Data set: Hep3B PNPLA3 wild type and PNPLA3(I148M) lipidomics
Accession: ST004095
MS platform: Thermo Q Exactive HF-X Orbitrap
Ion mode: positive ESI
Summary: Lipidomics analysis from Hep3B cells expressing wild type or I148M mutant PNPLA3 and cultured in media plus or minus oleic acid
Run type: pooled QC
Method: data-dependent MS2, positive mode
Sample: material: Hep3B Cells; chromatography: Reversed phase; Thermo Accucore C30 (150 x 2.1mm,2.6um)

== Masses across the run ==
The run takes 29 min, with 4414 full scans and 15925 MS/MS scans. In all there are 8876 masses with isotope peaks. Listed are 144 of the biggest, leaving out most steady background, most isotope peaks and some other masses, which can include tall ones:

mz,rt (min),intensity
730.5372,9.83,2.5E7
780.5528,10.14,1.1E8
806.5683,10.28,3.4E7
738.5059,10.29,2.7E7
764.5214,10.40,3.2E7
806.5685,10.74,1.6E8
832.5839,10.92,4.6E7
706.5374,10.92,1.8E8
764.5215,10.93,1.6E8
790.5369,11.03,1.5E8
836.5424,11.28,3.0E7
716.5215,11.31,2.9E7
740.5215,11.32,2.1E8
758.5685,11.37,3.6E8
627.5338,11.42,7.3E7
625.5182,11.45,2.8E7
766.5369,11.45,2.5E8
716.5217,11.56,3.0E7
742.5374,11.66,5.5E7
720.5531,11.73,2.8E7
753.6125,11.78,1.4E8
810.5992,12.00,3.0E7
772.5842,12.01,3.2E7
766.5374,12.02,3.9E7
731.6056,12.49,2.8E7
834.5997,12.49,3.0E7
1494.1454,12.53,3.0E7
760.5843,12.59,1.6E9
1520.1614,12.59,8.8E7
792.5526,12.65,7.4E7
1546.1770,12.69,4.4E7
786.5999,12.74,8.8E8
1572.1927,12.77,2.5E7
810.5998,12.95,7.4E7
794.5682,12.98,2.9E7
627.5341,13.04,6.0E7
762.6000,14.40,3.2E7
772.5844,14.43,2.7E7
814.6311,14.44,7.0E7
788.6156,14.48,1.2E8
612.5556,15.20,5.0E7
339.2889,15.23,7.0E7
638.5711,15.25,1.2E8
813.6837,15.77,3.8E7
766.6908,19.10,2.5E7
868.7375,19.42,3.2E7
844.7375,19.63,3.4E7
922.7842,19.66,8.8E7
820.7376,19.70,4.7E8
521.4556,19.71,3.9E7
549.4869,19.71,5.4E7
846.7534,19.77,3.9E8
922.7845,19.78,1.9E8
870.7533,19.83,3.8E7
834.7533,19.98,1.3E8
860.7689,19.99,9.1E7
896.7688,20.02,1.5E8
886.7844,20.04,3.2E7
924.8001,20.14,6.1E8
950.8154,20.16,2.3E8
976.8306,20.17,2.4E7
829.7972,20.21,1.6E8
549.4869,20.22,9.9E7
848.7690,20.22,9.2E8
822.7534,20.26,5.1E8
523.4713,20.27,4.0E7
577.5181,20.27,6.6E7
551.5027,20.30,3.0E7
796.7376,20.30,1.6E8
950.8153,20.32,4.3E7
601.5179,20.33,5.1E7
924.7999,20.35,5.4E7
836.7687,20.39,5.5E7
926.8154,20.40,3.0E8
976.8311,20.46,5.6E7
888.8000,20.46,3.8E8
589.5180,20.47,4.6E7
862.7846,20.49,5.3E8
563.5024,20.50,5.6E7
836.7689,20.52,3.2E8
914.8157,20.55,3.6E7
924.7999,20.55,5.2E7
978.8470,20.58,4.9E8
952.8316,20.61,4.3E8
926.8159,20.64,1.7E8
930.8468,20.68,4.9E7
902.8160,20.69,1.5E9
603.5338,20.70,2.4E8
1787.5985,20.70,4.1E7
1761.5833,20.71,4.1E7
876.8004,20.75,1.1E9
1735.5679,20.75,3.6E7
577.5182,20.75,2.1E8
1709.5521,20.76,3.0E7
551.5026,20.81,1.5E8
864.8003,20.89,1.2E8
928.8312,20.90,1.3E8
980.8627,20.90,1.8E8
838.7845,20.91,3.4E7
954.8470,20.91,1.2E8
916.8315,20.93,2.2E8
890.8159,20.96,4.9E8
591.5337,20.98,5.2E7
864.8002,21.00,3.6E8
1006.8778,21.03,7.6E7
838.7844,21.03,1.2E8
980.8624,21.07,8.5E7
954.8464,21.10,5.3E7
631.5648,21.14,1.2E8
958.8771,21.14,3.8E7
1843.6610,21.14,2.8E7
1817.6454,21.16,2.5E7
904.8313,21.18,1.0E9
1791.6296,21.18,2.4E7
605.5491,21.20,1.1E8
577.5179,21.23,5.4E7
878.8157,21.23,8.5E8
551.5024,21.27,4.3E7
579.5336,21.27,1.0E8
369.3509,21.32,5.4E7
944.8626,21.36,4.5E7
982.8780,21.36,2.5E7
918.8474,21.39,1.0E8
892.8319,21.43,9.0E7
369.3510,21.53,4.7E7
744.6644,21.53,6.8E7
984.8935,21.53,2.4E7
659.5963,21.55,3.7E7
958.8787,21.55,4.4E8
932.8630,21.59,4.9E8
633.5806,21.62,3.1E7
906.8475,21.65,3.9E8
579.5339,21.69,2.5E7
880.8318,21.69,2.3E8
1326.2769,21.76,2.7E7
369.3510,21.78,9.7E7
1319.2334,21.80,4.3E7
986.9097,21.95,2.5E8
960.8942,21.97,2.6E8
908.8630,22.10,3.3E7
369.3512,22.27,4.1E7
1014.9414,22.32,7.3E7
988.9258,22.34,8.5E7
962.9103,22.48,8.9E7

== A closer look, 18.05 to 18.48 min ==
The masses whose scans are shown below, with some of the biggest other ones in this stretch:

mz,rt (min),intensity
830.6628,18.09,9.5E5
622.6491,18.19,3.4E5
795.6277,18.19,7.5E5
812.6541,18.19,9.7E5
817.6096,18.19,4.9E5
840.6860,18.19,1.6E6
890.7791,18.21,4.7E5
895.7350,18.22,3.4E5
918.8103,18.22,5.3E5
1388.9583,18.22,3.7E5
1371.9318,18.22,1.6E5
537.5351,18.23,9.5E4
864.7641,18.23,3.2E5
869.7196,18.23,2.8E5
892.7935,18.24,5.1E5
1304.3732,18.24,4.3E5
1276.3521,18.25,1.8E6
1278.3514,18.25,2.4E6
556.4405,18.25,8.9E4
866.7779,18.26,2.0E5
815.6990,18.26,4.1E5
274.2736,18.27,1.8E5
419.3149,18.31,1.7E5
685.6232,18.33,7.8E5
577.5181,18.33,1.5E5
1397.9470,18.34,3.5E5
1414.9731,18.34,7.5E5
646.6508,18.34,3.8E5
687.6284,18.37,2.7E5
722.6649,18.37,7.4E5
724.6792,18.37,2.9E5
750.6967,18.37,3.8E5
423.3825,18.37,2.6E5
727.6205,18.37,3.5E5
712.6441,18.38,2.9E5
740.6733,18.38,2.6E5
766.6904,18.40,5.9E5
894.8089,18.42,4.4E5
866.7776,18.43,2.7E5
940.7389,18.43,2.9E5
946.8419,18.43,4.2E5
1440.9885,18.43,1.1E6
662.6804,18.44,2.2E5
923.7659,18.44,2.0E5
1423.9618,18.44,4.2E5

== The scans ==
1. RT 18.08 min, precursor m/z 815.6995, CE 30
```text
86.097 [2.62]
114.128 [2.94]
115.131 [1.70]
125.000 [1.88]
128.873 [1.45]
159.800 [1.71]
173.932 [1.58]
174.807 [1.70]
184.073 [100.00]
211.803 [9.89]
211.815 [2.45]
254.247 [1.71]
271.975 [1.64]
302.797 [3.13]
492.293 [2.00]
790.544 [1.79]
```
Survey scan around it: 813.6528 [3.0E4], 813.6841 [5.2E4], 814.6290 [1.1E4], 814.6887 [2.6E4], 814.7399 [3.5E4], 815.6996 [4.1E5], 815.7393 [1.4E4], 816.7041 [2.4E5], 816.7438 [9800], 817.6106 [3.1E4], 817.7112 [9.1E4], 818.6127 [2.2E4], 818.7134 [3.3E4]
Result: sphingomyelin; SM 42:1;O2; C47H95N2O6P; [M+H]+.
Annotated peaks:
- m/z 184.073 C5H15NO4P+

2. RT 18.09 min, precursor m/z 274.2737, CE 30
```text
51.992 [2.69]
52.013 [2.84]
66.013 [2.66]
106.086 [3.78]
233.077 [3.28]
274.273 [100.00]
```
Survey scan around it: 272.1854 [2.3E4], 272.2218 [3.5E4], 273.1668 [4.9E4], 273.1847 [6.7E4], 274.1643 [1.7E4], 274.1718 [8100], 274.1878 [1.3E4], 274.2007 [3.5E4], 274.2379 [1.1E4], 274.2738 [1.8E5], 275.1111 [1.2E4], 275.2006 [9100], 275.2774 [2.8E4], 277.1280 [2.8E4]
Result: Best ion formula, uncertain: C16H36NO2+.

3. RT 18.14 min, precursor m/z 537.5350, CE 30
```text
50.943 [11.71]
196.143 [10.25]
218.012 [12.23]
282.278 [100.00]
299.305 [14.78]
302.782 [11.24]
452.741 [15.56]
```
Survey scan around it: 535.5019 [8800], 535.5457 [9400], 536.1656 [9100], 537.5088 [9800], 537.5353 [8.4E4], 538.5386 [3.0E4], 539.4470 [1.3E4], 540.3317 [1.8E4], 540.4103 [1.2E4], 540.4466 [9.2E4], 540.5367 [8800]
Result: Best ion formula, uncertain: C34H69N2O2+. A better scan would help confirm this.

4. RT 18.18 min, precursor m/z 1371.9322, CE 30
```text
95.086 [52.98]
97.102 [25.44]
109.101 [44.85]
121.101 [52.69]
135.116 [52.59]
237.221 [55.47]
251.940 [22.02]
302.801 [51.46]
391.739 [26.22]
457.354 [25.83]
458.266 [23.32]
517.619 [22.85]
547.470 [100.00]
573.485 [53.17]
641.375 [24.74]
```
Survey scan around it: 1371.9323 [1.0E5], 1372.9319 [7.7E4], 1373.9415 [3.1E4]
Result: No formula scored well. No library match.

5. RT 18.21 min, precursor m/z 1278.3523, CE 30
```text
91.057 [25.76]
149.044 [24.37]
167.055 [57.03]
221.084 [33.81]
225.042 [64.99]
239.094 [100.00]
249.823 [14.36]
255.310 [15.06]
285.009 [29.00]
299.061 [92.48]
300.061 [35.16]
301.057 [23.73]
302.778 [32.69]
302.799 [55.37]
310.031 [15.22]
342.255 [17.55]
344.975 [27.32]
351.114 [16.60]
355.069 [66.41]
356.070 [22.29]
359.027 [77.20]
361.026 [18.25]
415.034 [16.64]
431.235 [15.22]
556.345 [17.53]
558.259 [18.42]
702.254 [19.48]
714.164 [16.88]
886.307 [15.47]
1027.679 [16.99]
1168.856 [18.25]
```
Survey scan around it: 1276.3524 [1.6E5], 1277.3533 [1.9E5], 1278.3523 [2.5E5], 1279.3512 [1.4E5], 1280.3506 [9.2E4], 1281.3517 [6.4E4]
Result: Likely siloxane background ion.

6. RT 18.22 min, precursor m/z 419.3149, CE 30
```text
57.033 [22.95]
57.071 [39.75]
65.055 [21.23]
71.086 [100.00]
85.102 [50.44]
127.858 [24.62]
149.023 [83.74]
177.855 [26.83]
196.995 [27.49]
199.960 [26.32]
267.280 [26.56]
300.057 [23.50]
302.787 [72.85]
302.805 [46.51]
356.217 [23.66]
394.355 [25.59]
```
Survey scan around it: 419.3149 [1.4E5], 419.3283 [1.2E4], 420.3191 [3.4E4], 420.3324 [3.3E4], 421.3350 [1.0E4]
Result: Likely formula C26H42O4 ([M+H]+, ion C26H43O4+). Some main peaks are unassigned, so the spectrum may be mixed.

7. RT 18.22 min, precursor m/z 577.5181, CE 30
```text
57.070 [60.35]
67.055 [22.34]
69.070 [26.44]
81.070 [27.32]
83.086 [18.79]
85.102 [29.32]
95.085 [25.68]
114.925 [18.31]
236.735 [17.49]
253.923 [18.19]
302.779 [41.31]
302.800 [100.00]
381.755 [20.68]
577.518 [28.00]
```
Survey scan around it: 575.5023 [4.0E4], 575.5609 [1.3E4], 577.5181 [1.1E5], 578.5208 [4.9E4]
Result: Best ion formula, uncertain: C37H69O4+. The call may need more than this one scan.

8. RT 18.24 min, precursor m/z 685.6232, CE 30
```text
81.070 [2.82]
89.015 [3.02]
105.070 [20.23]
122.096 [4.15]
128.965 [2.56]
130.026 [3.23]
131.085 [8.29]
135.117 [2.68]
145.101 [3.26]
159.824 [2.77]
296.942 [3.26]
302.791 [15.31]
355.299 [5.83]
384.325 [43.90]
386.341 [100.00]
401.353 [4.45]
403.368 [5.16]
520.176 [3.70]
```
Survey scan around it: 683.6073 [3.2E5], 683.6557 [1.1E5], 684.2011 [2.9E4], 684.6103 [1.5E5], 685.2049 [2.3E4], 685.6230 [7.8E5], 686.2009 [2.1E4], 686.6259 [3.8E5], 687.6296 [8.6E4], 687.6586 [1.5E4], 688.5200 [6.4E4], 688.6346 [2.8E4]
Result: Best ion formula, uncertain: C44H81N2O3+.

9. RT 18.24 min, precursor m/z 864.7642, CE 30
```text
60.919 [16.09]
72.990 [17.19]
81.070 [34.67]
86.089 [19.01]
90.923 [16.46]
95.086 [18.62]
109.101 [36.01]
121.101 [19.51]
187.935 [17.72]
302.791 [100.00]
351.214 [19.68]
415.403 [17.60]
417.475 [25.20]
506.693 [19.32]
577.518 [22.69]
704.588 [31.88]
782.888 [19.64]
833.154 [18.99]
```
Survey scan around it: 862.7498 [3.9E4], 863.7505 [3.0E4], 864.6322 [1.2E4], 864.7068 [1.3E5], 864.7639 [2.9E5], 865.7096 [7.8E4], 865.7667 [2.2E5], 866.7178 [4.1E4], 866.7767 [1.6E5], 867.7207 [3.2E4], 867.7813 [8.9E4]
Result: Best ion formula, uncertain: C53H102NO7+. The call may need more than this one scan. Some main peaks are unassigned, so the spectrum may be mixed.

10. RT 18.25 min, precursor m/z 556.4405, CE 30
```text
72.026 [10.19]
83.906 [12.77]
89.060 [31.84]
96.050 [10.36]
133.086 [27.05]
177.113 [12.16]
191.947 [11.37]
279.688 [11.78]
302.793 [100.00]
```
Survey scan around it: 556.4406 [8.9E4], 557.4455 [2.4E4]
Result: Likely formula C28H58O9 ([M+NH4]+, ion C28H62NO9+). Some main peaks are unassigned, so the spectrum may be mixed.

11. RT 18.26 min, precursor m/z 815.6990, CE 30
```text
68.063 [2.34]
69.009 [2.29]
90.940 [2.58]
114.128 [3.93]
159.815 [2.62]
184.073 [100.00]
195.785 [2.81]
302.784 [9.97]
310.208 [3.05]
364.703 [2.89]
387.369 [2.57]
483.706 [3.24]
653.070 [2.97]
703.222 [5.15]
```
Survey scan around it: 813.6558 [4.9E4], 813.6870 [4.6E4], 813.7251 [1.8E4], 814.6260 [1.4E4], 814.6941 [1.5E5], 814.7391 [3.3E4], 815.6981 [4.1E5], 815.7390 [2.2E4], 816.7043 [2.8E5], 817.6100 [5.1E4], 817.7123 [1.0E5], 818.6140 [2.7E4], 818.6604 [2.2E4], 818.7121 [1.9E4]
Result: Level 3: SM 42:1;O2 | C47H95N2O6P | [M+H]+.
Annotated peaks:
- m/z 184.073 C5H15NO4P+

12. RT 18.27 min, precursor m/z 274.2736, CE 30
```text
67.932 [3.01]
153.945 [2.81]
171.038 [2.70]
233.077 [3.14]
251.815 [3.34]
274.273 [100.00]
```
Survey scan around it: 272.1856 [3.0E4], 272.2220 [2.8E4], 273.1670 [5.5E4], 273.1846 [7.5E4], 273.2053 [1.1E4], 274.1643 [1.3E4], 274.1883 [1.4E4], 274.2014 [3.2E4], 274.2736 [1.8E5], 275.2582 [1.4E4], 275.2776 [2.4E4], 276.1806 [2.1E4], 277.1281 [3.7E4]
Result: Best ion formula, uncertain: C16H36NO2+. A better scan would help confirm this.

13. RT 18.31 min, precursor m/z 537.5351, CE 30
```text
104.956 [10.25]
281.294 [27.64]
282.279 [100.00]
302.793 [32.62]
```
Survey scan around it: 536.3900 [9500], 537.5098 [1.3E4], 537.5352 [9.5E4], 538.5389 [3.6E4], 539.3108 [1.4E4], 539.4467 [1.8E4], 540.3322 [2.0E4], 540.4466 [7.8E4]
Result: Best ion formula, uncertain: C34H69N2O2+.

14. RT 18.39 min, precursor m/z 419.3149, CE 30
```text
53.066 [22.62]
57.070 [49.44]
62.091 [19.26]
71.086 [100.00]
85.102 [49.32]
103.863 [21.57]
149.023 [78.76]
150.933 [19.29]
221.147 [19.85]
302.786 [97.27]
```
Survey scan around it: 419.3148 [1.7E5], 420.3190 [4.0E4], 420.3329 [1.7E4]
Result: Likely formula C26H42O4 ([M+H]+, ion C26H43O4+). Class: Benzene and substituted derivatives.
Annotated peaks:
- m/z 57.070 C4H9+
- m/z 71.086 C5H11+
- m/z 85.102 C6H13+
- m/z 149.023 C8H5O3+

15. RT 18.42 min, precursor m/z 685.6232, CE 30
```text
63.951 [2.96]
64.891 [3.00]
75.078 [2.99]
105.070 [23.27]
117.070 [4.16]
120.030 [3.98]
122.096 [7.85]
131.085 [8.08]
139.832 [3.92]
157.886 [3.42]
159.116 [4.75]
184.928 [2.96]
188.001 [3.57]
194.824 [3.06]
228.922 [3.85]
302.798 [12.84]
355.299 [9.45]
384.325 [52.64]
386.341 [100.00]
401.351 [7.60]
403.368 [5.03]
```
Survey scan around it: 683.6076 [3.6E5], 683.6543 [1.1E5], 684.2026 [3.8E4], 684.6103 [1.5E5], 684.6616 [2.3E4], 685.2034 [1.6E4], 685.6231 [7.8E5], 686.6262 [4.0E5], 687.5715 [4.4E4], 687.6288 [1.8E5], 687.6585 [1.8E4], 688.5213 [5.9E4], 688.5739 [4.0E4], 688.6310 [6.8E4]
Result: No formula scored well. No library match.

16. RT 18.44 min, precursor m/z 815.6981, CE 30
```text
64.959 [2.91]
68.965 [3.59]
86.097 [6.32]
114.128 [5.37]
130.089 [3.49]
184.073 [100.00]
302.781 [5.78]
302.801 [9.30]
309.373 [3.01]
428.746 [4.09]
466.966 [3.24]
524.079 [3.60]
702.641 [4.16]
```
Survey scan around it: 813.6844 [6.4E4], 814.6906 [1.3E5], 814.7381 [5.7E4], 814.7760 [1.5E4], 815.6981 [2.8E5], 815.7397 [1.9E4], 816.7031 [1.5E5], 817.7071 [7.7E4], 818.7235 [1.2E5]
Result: Likely formula C47H95N2O6P ([M+H]+, ion C47H96N2O6P+).
Annotated peaks:
- m/z 86.097 C5H12N+
- m/z 114.128 C7H16N+
- m/z 184.073 C5H15NO4P+

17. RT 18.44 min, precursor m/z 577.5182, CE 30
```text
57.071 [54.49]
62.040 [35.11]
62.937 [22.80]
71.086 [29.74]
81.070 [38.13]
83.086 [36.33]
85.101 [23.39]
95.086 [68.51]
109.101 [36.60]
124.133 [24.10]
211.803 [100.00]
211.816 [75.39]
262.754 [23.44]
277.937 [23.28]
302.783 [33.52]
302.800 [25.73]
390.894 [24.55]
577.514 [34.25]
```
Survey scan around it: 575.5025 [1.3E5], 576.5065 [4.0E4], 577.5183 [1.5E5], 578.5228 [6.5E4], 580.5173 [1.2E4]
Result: Best ion formula, uncertain: C37H69O4+. Some main peaks are unassigned, so the spectrum may be mixed.

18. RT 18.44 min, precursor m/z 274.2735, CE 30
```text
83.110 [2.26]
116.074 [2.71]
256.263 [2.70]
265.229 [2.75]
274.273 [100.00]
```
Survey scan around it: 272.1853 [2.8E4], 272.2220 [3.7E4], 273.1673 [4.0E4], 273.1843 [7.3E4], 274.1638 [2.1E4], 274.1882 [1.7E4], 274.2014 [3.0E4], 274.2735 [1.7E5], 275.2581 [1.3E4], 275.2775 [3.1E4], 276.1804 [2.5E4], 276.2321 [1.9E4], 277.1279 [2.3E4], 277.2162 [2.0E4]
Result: Best ion formula, uncertain: C16H36NO2+.

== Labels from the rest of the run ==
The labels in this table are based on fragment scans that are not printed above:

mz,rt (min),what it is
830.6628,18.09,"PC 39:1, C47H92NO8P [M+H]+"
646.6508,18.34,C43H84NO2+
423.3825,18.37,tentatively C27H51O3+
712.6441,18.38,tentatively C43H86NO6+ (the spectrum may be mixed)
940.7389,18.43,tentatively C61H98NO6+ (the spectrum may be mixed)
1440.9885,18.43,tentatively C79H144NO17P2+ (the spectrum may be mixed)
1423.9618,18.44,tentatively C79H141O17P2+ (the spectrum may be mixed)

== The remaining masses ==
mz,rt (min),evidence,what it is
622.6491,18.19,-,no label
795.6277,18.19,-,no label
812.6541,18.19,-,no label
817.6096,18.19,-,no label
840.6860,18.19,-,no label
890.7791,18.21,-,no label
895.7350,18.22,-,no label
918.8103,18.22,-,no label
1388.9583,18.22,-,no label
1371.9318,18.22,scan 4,no label
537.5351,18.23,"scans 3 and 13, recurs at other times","tentatively C34H69N2O2+ (perhaps background, or a peak's tail)"
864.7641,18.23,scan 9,tentatively C53H102NO7+ (the spectrum may be mixed)
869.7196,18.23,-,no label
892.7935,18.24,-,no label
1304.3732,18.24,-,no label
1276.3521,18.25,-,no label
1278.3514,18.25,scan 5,probably a siloxane background ion
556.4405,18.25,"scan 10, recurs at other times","probably C28H58O9 [M+NH4]+ (the spectrum may be mixed) (perhaps background, or a peak's tail)"
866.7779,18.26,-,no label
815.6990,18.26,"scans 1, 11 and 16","SM 42:1;O2, C47H95N2O6P [M+H]+"
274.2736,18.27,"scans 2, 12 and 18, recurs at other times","tentatively C16H36NO2+ (perhaps background, or a peak's tail)"
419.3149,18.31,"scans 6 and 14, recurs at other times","probably C26H42O4 [M+H]+ (the spectrum may be mixed) (perhaps background, or a peak's tail)"
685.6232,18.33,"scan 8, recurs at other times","tentatively C44H81N2O3+ (perhaps background, or a peak's tail)"
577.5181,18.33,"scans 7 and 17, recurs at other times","tentatively C37H69O4+ (perhaps background, or a peak's tail)"
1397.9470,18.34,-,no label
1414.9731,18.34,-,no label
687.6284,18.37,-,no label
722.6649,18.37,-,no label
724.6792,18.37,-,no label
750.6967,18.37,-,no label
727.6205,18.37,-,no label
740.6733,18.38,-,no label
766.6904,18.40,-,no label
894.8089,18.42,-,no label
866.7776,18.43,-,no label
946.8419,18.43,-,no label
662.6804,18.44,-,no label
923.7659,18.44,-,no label